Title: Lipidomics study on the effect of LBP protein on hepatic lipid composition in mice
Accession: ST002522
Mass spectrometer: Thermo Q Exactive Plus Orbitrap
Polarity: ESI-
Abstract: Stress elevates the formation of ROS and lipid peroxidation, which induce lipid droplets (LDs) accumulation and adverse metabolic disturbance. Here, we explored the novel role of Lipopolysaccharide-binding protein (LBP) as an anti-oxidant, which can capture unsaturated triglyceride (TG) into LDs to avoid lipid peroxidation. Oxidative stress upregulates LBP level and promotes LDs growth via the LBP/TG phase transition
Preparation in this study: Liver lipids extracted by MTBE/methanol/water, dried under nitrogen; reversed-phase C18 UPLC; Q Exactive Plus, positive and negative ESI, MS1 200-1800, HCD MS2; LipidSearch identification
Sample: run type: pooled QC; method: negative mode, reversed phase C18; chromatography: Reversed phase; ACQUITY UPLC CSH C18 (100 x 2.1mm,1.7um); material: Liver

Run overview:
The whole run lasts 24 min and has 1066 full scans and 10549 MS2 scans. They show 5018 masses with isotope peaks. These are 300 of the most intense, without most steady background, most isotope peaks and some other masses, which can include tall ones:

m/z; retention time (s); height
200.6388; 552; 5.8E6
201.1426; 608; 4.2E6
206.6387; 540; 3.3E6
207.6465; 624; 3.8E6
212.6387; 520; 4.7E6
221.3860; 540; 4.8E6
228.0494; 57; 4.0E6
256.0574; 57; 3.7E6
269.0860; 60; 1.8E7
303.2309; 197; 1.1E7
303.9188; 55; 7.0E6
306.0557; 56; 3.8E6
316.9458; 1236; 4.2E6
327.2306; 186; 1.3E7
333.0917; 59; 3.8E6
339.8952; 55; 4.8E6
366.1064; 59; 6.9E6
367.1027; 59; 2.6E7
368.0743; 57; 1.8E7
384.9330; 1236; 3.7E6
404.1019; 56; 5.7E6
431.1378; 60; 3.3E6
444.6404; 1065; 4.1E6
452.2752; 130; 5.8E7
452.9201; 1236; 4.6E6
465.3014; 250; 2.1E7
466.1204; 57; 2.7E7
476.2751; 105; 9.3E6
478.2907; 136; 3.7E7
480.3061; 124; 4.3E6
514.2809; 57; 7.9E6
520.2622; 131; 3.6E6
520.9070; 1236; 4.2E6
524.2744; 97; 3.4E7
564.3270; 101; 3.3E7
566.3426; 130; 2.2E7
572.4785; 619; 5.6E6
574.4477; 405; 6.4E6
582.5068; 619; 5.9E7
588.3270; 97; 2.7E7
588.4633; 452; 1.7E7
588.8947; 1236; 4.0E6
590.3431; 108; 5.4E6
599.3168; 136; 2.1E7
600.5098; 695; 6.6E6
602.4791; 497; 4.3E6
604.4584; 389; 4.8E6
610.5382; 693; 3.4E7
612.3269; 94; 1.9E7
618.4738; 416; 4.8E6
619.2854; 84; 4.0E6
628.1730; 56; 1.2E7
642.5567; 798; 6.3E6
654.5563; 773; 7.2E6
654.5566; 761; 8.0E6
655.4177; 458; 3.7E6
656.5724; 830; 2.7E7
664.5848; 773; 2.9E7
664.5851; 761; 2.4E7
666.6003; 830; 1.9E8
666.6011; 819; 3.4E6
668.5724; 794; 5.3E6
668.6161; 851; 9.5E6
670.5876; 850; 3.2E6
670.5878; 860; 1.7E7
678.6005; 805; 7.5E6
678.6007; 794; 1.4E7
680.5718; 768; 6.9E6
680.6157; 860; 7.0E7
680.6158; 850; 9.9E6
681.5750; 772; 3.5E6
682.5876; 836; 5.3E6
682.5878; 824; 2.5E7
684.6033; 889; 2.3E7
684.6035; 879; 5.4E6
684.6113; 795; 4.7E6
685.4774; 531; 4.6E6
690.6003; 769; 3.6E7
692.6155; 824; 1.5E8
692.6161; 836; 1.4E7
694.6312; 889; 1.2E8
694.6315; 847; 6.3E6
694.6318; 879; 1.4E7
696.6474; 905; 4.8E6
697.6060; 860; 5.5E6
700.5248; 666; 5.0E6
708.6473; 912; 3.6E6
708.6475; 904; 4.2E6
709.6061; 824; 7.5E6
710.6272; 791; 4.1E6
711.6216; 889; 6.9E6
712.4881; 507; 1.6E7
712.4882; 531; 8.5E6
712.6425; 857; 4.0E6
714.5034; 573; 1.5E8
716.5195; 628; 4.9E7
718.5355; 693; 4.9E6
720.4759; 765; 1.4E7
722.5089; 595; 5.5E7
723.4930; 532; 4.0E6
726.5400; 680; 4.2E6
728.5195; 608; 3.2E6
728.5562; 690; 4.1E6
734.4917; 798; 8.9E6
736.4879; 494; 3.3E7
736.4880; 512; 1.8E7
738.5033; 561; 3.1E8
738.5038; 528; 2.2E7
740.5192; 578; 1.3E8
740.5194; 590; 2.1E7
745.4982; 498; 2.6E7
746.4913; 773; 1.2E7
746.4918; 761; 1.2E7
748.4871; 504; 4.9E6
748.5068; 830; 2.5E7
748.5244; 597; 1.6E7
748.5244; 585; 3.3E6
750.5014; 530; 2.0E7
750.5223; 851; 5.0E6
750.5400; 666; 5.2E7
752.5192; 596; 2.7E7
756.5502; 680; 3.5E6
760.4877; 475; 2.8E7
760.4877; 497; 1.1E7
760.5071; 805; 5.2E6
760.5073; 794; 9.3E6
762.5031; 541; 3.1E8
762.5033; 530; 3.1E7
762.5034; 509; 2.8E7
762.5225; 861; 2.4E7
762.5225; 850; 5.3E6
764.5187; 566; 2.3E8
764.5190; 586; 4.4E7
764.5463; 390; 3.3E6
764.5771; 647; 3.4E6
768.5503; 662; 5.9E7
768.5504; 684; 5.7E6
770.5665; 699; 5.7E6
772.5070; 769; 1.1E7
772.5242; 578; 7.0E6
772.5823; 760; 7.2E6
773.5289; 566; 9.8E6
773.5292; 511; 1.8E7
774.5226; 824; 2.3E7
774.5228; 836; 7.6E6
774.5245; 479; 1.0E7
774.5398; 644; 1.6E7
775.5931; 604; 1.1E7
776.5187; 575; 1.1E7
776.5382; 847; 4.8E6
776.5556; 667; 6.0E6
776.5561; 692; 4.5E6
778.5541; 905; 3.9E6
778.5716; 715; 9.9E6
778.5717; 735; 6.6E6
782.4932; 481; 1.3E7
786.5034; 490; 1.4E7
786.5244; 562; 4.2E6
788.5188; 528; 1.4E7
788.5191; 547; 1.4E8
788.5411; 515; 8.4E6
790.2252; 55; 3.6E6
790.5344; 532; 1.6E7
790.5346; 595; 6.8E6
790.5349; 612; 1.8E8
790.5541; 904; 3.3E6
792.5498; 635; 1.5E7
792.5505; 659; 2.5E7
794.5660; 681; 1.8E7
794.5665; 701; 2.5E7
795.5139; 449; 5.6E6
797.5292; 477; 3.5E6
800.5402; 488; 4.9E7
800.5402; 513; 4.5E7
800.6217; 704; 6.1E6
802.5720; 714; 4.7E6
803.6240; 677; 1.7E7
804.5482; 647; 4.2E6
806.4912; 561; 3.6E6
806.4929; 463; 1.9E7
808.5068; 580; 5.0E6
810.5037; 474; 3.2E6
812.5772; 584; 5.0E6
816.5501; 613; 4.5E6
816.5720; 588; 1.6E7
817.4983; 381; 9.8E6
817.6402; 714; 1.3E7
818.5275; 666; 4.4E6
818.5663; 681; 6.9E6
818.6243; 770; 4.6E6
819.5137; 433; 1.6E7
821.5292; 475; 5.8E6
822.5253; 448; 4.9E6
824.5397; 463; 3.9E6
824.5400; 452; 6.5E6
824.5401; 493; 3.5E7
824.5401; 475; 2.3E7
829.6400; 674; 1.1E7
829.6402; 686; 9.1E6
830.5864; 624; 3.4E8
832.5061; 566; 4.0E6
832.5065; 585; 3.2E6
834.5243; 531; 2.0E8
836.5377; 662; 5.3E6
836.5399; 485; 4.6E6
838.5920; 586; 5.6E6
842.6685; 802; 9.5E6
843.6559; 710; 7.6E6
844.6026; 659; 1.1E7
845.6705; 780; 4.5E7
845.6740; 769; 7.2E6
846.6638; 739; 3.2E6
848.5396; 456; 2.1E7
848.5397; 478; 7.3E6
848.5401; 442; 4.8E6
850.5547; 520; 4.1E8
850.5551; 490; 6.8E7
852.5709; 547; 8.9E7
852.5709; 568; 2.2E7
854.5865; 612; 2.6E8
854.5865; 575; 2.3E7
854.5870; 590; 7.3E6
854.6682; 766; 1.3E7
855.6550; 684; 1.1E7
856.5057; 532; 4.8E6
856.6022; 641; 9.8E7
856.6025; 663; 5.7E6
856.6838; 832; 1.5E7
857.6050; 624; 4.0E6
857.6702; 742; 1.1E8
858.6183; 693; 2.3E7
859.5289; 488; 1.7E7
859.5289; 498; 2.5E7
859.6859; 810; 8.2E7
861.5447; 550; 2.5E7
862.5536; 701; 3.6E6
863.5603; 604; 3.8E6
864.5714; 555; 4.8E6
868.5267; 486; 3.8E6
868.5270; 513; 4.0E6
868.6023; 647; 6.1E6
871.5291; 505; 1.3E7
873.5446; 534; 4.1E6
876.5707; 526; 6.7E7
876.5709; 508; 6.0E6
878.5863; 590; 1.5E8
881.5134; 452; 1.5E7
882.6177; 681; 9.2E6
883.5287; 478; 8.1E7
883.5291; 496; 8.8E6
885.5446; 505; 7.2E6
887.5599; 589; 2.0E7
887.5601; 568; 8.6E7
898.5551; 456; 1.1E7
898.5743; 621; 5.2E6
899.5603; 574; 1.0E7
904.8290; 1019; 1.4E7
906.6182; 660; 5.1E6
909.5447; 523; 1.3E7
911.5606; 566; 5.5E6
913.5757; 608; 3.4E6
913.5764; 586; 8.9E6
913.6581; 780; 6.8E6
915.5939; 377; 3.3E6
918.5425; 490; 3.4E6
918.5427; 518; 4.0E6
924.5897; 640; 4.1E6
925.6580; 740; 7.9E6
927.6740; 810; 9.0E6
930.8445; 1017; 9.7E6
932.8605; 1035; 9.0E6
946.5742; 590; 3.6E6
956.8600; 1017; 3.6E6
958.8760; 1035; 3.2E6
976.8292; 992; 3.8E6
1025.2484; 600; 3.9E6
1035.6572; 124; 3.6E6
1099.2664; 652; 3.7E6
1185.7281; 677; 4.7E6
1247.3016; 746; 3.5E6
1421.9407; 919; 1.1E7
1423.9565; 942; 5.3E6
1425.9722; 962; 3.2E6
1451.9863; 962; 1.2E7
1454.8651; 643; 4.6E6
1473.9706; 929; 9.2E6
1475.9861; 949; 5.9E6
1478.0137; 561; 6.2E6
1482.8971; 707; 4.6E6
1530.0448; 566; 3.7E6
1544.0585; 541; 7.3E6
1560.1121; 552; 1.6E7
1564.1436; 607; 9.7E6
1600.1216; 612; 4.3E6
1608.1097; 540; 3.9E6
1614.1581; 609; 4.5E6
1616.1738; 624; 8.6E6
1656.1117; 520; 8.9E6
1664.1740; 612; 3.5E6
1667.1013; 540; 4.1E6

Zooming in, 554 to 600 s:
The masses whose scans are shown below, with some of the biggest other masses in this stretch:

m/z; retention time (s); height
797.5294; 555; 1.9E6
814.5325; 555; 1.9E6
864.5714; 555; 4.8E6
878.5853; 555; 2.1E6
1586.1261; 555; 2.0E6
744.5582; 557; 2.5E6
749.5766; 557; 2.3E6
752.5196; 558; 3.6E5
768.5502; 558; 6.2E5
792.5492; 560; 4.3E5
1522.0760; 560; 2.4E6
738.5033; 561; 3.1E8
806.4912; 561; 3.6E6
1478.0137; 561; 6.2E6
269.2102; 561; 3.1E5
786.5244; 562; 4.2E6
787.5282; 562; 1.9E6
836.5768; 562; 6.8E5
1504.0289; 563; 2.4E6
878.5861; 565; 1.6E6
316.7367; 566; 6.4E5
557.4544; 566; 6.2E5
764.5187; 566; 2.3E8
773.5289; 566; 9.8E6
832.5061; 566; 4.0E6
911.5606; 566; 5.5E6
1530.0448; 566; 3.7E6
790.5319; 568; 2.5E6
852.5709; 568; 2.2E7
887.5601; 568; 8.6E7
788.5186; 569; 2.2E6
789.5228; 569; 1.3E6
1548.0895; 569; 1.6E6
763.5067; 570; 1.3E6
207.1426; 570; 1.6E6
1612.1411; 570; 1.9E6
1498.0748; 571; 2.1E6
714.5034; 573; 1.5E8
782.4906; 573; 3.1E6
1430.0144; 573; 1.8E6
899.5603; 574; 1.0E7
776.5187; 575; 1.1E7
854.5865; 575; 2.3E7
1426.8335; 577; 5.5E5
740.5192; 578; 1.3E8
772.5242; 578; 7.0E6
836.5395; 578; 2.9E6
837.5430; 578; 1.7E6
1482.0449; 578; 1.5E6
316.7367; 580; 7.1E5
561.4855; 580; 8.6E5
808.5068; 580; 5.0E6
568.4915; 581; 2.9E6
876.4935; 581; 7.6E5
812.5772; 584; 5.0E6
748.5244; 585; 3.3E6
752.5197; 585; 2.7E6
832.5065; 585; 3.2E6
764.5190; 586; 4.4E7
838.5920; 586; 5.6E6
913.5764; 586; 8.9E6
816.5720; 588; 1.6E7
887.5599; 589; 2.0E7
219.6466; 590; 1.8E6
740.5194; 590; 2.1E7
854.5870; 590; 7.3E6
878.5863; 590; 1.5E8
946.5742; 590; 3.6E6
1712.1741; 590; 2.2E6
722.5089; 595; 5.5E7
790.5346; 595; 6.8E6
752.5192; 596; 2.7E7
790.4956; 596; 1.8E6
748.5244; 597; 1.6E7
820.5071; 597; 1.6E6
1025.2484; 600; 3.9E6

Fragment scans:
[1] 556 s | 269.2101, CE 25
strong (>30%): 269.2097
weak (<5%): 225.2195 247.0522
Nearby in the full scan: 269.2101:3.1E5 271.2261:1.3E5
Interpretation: The ion is C16H29O3-. This scan alone may not settle the call.

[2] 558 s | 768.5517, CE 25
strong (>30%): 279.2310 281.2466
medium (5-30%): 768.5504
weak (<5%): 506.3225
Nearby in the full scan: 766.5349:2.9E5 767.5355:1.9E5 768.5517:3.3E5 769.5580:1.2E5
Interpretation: Likely formula C43H80NO8P ([M-H]-, ion C43H79NO8P-). Class: Glycerophospholipids.
Peaks: 279.2310 = C18H31O2- | 281.2466 = C18H33O2- | 506.3225 = C25H49NO7P- | 768.5504 = C43H79NO8P- precursor
Candidates for C43H80NO8P [M-H]-, with the chance of each: PE-NMe2(18:2(9Z,12Z)/18:1(9Z)), CCCCCC=CCC=CCCCCCCCC(=O)OCC(COP(=O)(O)OCCN(C)C)OC(=O)CCCCCCCC=CCCCCCCCC (0.14) | PE-NMe2(18:1(9Z)/18:2(9Z,12Z)), CCCCCC=CCC=CCCCCCCCC(=O)OC(COC(=O)CCCCCCCC=CCCCCCCCC)COP(=O)(O)OCCN(C)C (0.03) | other (0.83)

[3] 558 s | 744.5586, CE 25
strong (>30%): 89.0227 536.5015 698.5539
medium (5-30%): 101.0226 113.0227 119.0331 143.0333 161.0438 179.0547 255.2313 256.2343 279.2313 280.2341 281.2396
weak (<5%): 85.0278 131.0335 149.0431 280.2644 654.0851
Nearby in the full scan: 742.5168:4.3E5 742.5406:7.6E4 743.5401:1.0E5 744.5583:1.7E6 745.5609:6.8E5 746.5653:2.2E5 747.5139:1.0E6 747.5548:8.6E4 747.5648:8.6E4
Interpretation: The ion is C41H78NO10-.
Peaks: 113.0227 = C5H5O3- | 119.0331 = C4H7O4- | 143.0333 = C6H7O4- | 161.0438 = C6H9O5- | 179.0547 = C6H11O6- | 255.2313 = C16H31O2- | 279.2313 = C18H31O2- | 536.5015 = C34H66NO3- | 698.5539 = C40H76NO8- (loss of CH2O2)

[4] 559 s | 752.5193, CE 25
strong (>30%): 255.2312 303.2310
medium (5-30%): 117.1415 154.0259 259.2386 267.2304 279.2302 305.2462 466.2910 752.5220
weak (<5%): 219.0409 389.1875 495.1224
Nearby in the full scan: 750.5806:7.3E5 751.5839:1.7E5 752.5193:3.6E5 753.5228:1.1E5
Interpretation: Likely formula C42H76NO8P ([M-H]-, ion C42H75NO8P-). Class: Glycerophospholipids.
Peaks: 154.0259 = C3H9NO4P- | 255.2312 = C16H31O2- | 267.2304 = C17H31O2- | 279.2302 = C18H31O2- | 303.2310 = C20H31O2- | 305.2462 = C20H33O2- | 466.2910 = C22H45NO7P- | 752.5220 = C42H75NO8P- precursor
Candidates for C42H76NO8P [M-H]-, with the chance of each: CCCCCC=CCC=CCC=CCC=CCCCC(=O)OC(COC(=O)CCCCCCCCCCCCCCC)COP(=O)(O)OCCNC (0.21) | CCC=CCC=CCC=CCC=CCCCCCCC(=O)OCC(COP(=O)(O)OCCNC)OC(=O)CCCCCCCCCCCCCCC (0.14) | CCC=CCC=CCC=CCCCCCCCC(=O)OCC(COP(=O)(O)OCCNC)OC(=O)CCCCCCCC=CCCCCCCCC (0.05) | other (0.60)

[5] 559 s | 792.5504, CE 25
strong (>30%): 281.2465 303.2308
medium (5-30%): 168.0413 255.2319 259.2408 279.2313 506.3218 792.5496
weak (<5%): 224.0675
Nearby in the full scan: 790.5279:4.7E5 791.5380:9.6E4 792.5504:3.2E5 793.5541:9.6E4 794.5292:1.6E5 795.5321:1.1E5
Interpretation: The ion is C45H79NO8P-. Class: Glycerophospholipids.
Peaks: 168.0413 = C4H11NO4P- | 224.0675 = C7H15NO5P- | 255.2319 = C16H31O2- | 259.2408 = C19H31- | 279.2313 = C18H31O2- | 281.2465 = C18H33O2- | 303.2308 = C20H31O2- | 506.3218 = C25H49NO7P- | 792.5496 = C45H79NO8P- precursor

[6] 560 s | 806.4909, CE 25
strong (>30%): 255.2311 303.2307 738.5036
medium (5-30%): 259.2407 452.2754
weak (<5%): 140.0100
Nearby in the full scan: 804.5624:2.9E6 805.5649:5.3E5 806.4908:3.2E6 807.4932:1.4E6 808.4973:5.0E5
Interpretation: Lipid PE 36:4 (C41H74NO8P, [M-H+HCOONa]-); chains and positions are not fixed. This ion alone may not settle the call.
Peaks: 255.2311 = C16H31O2- | 259.2407 = C19H31- | 303.2307 = C20H31O2- | 738.5036 = C41H73NO8P- (loss of CHNaO2)

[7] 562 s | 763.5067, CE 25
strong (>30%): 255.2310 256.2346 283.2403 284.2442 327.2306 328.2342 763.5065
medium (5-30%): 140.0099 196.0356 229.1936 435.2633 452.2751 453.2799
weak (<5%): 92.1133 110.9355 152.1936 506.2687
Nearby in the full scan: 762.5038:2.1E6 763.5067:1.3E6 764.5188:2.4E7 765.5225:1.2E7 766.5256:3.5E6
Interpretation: Likely the lipid PE 38:6 (C43H74NO8P, [M-H]-). The selected precursor is its M+1 isotope peak.

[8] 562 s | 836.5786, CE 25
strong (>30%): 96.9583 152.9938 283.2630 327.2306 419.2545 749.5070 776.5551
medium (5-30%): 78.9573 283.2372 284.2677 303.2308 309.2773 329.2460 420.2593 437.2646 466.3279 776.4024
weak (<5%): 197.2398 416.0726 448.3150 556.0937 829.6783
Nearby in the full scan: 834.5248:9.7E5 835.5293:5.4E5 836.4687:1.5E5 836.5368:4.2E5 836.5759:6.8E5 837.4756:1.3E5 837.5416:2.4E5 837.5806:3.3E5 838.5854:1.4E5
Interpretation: A weak lead: PC O-38:6, C46H82NO7P, [M+HCOO]-.
Peaks: 152.9938 = C3H6O5P- | 283.2630 = C18H35O2- | 303.2308 = C20H31O2- | 309.2773 = C20H37O2- | 327.2306 = C22H31O2- | 329.2460 = C22H33O2- | 419.2545 = C21H40O6P- | 437.2646 = C21H42O7P- | 448.3150 = C23H47NO5P- | 749.5070 = C43H74O8P- (loss of C4H9NO) | 776.5551 = C45H79NO7P- (loss of C2H4O2)

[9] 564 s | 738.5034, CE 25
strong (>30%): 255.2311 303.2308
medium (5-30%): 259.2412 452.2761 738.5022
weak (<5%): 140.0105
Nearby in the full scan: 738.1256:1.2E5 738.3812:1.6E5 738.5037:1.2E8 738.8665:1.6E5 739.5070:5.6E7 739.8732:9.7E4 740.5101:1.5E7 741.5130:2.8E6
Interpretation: Appears at about the same time as scan 6, and together they fit one molecule, C41H74NO8P, as [M-H+HCOONa]- there and [M-H]- here. The fragments point to phosphatidylethanolamine: PE 16:0_20:4, C41H74NO8P, [M-H]-.
Peaks: 255.2311 = C16H31O2- | 259.2412 = C19H31- | 303.2308 = C20H31O2- | 452.2761 = C21H43NO7P- | 738.5022 = C41H73NO8P- precursor

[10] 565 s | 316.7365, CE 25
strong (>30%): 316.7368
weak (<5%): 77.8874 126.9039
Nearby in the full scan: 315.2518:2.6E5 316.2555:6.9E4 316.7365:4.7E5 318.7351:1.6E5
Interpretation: Reads as inorganic or metal-containing ion. This scan alone may not settle the call.

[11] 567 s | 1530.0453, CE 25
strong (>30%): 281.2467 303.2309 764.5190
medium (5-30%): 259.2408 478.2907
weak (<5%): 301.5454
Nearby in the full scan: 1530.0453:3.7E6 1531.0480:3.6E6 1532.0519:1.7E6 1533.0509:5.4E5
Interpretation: The ion is C86H151N2O16P2-. Class: Glycerophospholipids. This ion alone may not settle the call.
Peaks: 259.2408 = C19H31- | 281.2467 = C18H33O2- | 303.2309 = C20H31O2- | 478.2907 = C23H45NO7P-

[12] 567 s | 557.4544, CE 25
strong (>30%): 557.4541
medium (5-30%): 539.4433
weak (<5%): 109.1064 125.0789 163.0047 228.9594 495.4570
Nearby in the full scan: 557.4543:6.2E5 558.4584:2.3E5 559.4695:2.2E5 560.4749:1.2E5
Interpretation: Ion formula probably C36H61O4-.

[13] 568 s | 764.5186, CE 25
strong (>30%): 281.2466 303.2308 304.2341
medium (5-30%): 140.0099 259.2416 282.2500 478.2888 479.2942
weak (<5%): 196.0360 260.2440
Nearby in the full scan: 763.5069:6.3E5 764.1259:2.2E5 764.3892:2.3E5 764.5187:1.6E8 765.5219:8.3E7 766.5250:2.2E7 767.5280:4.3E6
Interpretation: phosphatidylethanolamine; PE 18:1_20:4; C43H76NO8P; [M-H]-. Chain lengths come from the fragments; sn-positions and double-bond positions are open.
Peaks: 140.0099 = C2H7NO4P- | 259.2416 = C19H31- | 281.2466 = C18H33O2- | 303.2308 = C20H31O2-

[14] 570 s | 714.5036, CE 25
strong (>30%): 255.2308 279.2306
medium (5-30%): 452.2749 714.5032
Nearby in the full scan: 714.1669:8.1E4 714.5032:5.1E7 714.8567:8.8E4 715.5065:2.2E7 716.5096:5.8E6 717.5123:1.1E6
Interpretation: Lipid: PE 16:0_18:2 (C39H74NO8P, [M-H]-).
Peaks: 255.2308 = C16H31O2- | 279.2306 = C18H31O2- | 452.2749 = C21H43NO7P- | 714.5032 = C39H73NO8P- precursor

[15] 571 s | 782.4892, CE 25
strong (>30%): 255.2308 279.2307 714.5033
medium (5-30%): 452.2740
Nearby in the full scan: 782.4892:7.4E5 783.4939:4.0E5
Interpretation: Comes out with scan 14, and the two masses fit one molecule, C39H74NO8P, as [M-H]- there and [M-H+HCOONa]- here. A weak lead: PE 34:2, C39H74NO8P, [M-H+HCOONa]-. This ion alone may not settle the call.
Peaks: 255.2308 = C16H31O2- | 279.2307 = C18H31O2- | 452.2740 = C21H43NO7P- | 714.5033 = C39H73NO8P- (loss of CHNaO2)

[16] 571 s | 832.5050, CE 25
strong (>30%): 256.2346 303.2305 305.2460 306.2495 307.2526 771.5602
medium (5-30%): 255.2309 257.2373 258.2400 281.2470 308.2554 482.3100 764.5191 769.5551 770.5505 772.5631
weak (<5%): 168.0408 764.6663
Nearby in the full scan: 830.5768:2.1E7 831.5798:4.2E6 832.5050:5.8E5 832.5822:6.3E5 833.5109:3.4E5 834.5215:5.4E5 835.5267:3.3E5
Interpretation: Comes out with scan 13, and together they fit one molecule, C43H76NO8P, as [M-H]- there and [M-H+HCOONa]- here. That would make the ion C44H76NNaO10P-.

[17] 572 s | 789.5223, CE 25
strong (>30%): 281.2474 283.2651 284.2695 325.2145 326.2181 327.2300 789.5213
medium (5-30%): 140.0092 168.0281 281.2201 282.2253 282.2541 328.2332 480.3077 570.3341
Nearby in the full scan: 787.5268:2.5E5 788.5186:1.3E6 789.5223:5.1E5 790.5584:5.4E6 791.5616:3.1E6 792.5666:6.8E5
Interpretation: Ion formula probably C45H75NO8P-. The selected precursor is its M+1 isotope peak.

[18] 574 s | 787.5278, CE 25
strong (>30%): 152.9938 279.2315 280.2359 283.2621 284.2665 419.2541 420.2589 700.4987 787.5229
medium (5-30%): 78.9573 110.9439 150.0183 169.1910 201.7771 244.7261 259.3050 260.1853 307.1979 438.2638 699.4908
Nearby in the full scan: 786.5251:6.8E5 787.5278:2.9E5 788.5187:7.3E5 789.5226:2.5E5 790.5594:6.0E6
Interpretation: Ion formula probably C42H77NO10P-. The selected precursor is its M+1 isotope peak.

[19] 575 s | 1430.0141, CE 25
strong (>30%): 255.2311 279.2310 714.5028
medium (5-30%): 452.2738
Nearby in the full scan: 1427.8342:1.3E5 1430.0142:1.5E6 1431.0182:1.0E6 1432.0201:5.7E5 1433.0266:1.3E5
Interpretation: Comes out with scan 14, and the two masses fit one molecule, C39H74NO8P, as [M-H]- there and [2M-H]- here. The ion is then C78H147N2O16P2-.
Peaks: 255.2311 = C16H31O2- | 279.2310 = C18H31O2- | 452.2738 = C21H43NO7P-

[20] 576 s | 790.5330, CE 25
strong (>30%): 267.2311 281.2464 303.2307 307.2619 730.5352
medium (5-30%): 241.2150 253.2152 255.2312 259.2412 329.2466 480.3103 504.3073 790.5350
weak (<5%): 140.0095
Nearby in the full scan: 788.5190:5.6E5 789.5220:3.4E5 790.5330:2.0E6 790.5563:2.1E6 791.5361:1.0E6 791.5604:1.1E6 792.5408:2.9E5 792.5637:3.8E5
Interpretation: Likely formula C45H78NO8P ([M-H]-, ion C45H77NO8P-). Class: Glycerophospholipids.
Peaks: 241.2150 = C15H29O2- | 253.2152 = C16H29O2- | 255.2312 = C16H31O2- | 259.2412 = C19H31- | 267.2311 = C17H31O2- | 281.2464 = C18H33O2- | 303.2307 = C20H31O2- | 307.2619 = C20H35O2- | 329.2466 = C22H33O2- | 790.5350 = C45H77NO8P- precursor

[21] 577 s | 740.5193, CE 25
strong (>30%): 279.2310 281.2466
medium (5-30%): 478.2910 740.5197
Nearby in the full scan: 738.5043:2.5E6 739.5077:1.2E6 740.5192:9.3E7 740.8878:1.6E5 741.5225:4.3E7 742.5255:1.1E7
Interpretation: Lipid: PE 18:1_18:2 (C41H76NO8P, [M-H]-). Double-bond positions are not determined.
Peaks: 279.2310 = C18H31O2- | 281.2466 = C18H33O2- | 478.2910 = C23H45NO7P- | 740.5197 = C41H75NO8P- precursor

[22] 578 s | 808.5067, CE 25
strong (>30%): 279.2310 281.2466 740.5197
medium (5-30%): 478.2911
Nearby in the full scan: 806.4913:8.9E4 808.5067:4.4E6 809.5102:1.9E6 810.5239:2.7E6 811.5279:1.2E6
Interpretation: Comes out with scan 21, and the two masses fit one molecule, C41H76NO8P, as [M-H]- there and [M-H+HCOONa]- here. That would make the ion C42H76NNaO10P-.
Peaks: 279.2310 = C18H31O2- | 281.2466 = C18H33O2- | 478.2911 = C23H45NO7P- | 740.5197 = C41H75NO8P- (loss of CHNaO2)

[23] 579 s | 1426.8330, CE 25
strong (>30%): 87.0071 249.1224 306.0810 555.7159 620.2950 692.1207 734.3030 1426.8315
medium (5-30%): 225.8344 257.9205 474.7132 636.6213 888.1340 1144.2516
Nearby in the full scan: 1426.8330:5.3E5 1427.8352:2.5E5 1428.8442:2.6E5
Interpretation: Ion formula probably C69H124N3O27-. This scan alone may not settle the call. Much of the strong signal is not assigned to this ion.

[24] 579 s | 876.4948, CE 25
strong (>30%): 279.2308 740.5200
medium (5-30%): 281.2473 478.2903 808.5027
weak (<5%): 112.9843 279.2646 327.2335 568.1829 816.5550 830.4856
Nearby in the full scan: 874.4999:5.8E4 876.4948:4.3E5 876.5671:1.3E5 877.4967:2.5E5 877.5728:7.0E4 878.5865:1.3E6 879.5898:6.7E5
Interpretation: Likely the lipid PE 38:6 (C43H74NO8P, [M+CF3COO]-). This ion alone may not settle the call.
Peaks: 112.9843 = C2F3O2- | 279.2308 = C18H31O2- | 281.2473 = C18H33O2- | 327.2335 = C16H33F2O4-

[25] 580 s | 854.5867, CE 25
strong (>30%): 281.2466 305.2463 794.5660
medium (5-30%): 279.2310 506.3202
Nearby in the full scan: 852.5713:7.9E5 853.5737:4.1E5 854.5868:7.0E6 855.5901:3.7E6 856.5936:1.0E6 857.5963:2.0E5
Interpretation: Lipid: PC 18:1_20:3 (C46H84NO8P, [M+HCOO]-).
Peaks: 279.2310 = C18H31O2- | 281.2466 = C18H33O2- | 305.2463 = C20H33O2- | 506.3202 = C25H49NO7P- | 794.5660 = C45H81NO8P- (loss of C2H4O2)

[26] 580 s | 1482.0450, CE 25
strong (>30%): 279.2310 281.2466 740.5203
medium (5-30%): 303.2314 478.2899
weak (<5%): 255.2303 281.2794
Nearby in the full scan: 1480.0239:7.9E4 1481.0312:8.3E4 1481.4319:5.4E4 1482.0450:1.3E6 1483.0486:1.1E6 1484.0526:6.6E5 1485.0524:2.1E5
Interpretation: Appears at about the same time as scan 21, and together they fit one molecule, C41H76NO8P, as [M-H]- there and [2M-H]- here. So this ion is probably C82H151N2O16P2-.
Peaks: 279.2310 = C18H31O2- | 281.2466 = C18H33O2- | 303.2314 = C20H31O2- | 478.2899 = C23H45NO7P-

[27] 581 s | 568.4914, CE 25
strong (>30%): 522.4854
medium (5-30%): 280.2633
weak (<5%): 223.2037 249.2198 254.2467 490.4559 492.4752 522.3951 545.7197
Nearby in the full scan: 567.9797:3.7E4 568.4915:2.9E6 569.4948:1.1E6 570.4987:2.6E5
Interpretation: The ion is C34H66NO5-. Class: Sphingolipids.
Peaks: 280.2633 = C18H34NO- | 522.4854 = C33H64NO3- (loss of CH2O2)

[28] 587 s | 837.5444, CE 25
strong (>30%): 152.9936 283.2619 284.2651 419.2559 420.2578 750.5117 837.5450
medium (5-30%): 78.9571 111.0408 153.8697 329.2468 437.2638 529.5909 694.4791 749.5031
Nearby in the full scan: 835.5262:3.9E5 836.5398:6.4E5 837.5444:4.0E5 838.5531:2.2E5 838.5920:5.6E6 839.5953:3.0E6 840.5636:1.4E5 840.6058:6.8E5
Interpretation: The ion is C46H79NO10P-. The selected precursor is its M+1 isotope peak.

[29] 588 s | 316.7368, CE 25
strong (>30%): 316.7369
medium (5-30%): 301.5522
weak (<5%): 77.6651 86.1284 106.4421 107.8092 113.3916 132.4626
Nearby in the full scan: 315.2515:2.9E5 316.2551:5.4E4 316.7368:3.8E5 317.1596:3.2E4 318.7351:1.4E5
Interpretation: Reads as inorganic or metal-containing ion. This scan alone may not settle the call.

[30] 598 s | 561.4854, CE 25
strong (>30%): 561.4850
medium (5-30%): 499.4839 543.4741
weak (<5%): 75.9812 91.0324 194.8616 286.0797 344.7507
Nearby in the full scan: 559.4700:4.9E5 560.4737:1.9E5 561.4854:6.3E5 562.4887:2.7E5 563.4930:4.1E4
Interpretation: The ion is C36H65O4-. Class: Fatty Acyls.
Peaks: 499.4839 = C35H63O- (loss of CH2O3) | 543.4741 = C36H63O3- (loss of H2O) | 561.4850 = C36H65O4- precursor
Candidates for C36H66O4 [M-H]-, with the chance of each: CCCCCCCCC1C(CCCCCC)C=CC(CCCCCCCC(=O)O)C1CCCCCCCC(=O)O (0.11) | CCCCCCCCC1C(CCCCCCCC(=O)O)C=CC(CCCCCC)C1CCCCCCCC(=O)O (0.04) | CCCCCCCC1C(CCCCC)C=CC(CCCCCCCCC(=O)O)C1CCCCCCCCC(=O)O (0.03) | other (0.82)

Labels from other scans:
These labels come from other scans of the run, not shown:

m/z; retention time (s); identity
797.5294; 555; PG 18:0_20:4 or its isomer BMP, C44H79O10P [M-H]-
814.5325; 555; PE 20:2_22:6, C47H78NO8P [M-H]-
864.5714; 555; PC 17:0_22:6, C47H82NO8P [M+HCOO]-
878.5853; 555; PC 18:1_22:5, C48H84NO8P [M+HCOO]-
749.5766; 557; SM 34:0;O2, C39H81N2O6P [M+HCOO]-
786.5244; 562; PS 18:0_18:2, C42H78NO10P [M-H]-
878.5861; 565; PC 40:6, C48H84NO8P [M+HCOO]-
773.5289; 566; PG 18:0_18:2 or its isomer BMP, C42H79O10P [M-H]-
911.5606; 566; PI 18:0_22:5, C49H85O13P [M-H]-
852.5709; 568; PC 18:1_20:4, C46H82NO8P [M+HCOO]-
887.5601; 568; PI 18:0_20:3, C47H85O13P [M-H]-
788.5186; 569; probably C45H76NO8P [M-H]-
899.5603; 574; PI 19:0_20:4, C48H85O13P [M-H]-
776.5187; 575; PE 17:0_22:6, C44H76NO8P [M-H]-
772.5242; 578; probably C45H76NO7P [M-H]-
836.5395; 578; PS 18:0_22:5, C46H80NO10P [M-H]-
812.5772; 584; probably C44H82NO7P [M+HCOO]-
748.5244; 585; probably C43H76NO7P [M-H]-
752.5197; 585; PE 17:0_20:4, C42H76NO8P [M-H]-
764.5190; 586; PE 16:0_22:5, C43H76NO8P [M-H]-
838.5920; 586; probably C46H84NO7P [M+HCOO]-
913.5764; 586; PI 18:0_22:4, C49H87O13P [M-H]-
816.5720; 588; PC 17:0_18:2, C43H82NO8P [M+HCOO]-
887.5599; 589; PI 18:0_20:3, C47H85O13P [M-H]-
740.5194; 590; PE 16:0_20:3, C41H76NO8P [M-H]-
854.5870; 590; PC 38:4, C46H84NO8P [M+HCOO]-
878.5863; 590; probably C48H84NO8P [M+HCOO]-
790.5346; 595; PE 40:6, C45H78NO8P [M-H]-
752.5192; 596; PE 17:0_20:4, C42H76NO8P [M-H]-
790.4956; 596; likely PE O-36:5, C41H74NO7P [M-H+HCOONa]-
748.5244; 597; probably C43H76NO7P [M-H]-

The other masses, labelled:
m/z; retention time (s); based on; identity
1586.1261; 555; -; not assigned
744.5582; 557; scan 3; C41H78NO10-
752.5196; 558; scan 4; probably C42H76NO8P [M-H]-
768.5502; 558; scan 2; probably C43H80NO8P [M-H]-
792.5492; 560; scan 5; C45H79NO8P-
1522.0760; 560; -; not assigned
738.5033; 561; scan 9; PE 16:0_20:4, C41H74NO8P [M-H]-
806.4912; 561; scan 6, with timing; probably [M-H+HCOONa]- of the molecule that gives 738.5033 (PE 16:0_20:4)
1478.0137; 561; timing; probably [2M-H]- of the molecule that gives 738.5033 (PE 16:0_20:4)
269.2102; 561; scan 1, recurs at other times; probably C16H29O3- (perhaps background, or a peak's tail)
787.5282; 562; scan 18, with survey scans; probably an isotope peak of 786.5244
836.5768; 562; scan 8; tentatively PC O-38:6, C46H82NO7P [M+HCOO]-
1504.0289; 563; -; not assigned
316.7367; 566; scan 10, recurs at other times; probably an inorganic or metal-containing ion (perhaps background, or a peak's tail)
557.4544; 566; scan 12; tentatively C36H61O4-
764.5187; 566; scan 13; PE 18:1_20:4, C43H76NO8P [M-H]-
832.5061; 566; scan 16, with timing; probably [M-H+HCOONa]- of the molecule that gives 764.5187 (PE 18:1_20:4)
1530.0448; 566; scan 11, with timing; probably [2M-H]- of the molecule that gives 764.5187 (PE 18:1_20:4)
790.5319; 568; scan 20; probably C45H78NO8P [M-H]-
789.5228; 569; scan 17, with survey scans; probably an isotope peak of 788.5186
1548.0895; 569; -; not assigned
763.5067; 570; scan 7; perhaps an isotope peak of C43H73NO8P-
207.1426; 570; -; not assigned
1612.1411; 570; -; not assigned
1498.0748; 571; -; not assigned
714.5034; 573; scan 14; PE 16:0_18:2, C39H74NO8P [M-H]-
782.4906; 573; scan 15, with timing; probably [M-H+HCOONa]- of the molecule that gives 714.5034 (PE 16:0_18:2)
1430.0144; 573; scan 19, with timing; probably [2M-H]- of the molecule that gives 714.5034 (PE 16:0_18:2)
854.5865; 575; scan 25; PC 18:1_20:3, C46H84NO8P [M+HCOO]-
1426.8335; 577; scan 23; tentatively C69H124N3O27- (the spectrum may be mixed)
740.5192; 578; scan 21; PE 18:1_18:2, C41H76NO8P [M-H]-
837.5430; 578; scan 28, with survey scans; probably an isotope peak of 836.5395
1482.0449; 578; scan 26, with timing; probably [2M-H]- of the molecule that gives 740.5192 (PE 18:1_18:2)
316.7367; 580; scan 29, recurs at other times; probably an inorganic or metal-containing ion (perhaps background, or a peak's tail)
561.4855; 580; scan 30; C36H65O4-
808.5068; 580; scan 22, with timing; probably [M-H+HCOONa]- of the molecule that gives 740.5192 (PE 18:1_18:2)
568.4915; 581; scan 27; C34H66NO5-
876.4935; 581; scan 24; likely PE 38:6, C43H74NO8P [M+CF3COO]-
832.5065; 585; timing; probably [M-H+HCOONa]- of the molecule that gives 764.5190 (PE 16:0_22:5)
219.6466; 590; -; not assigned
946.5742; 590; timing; probably [M+HCOO+HCOONa]- of the molecule that gives 878.5863 (C48H84NO8P)
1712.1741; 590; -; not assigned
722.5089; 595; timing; probably [M-H]- of the molecule that gives 790.4956 (likely PE O-36:5)
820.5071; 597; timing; probably [M-H+HCOONa]- of the molecule that gives 752.5192 (PE 17:0_20:4)
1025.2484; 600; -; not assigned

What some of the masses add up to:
- At 561 s, 3 masses probably come from one molecule, PE 16:0_20:4 (C41H74NO8P): 738.5033 [M-H]-, 806.4912 [M-H+HCOONa]- and 1478.0137 [2M-H]-.
- At 566 s, 3 masses probably come from one molecule, PE 18:1_20:4 (C43H76NO8P): 764.5187 [M-H]-, 832.5061 [M-H+HCOONa]- and 1530.0448 [2M-H]-.
- At 573 s, 3 masses probably come from one molecule, PE 16:0_18:2 (C39H74NO8P): 714.5034 [M-H]-, 782.4906 [M-H+HCOONa]- and 1430.0144 [2M-H]-.
- At 578 s, 3 masses probably come from one molecule, PE 18:1_18:2 (C41H76NO8P): 740.5192 [M-H]-, 808.5068 [M-H+HCOONa]- and 1482.0449 [2M-H]-.
- At 586 s, 2 masses probably come from one molecule, PE 16:0_22:5 (C43H76NO8P): 764.5190 [M-H]- and 832.5065 [M-H+HCOONa]-.
- At 590 s, 2 masses probably come from one molecule, C48H84NO8P: 878.5863 [M+HCOO]- and 946.5742 [M+HCOO+HCOONa]-.
- At 596 s, 2 masses probably come from one molecule, PE 17:0_20:4 (C42H76NO8P): 752.5192 [M-H]- and 820.5071 [M-H+HCOONa]-.
- At 596 s, 2 masses probably come from one molecule, likely PE O-36:5 (C41H74NO7P): 790.4956 [M-H+HCOONa]- and 722.5089 [M-H]-.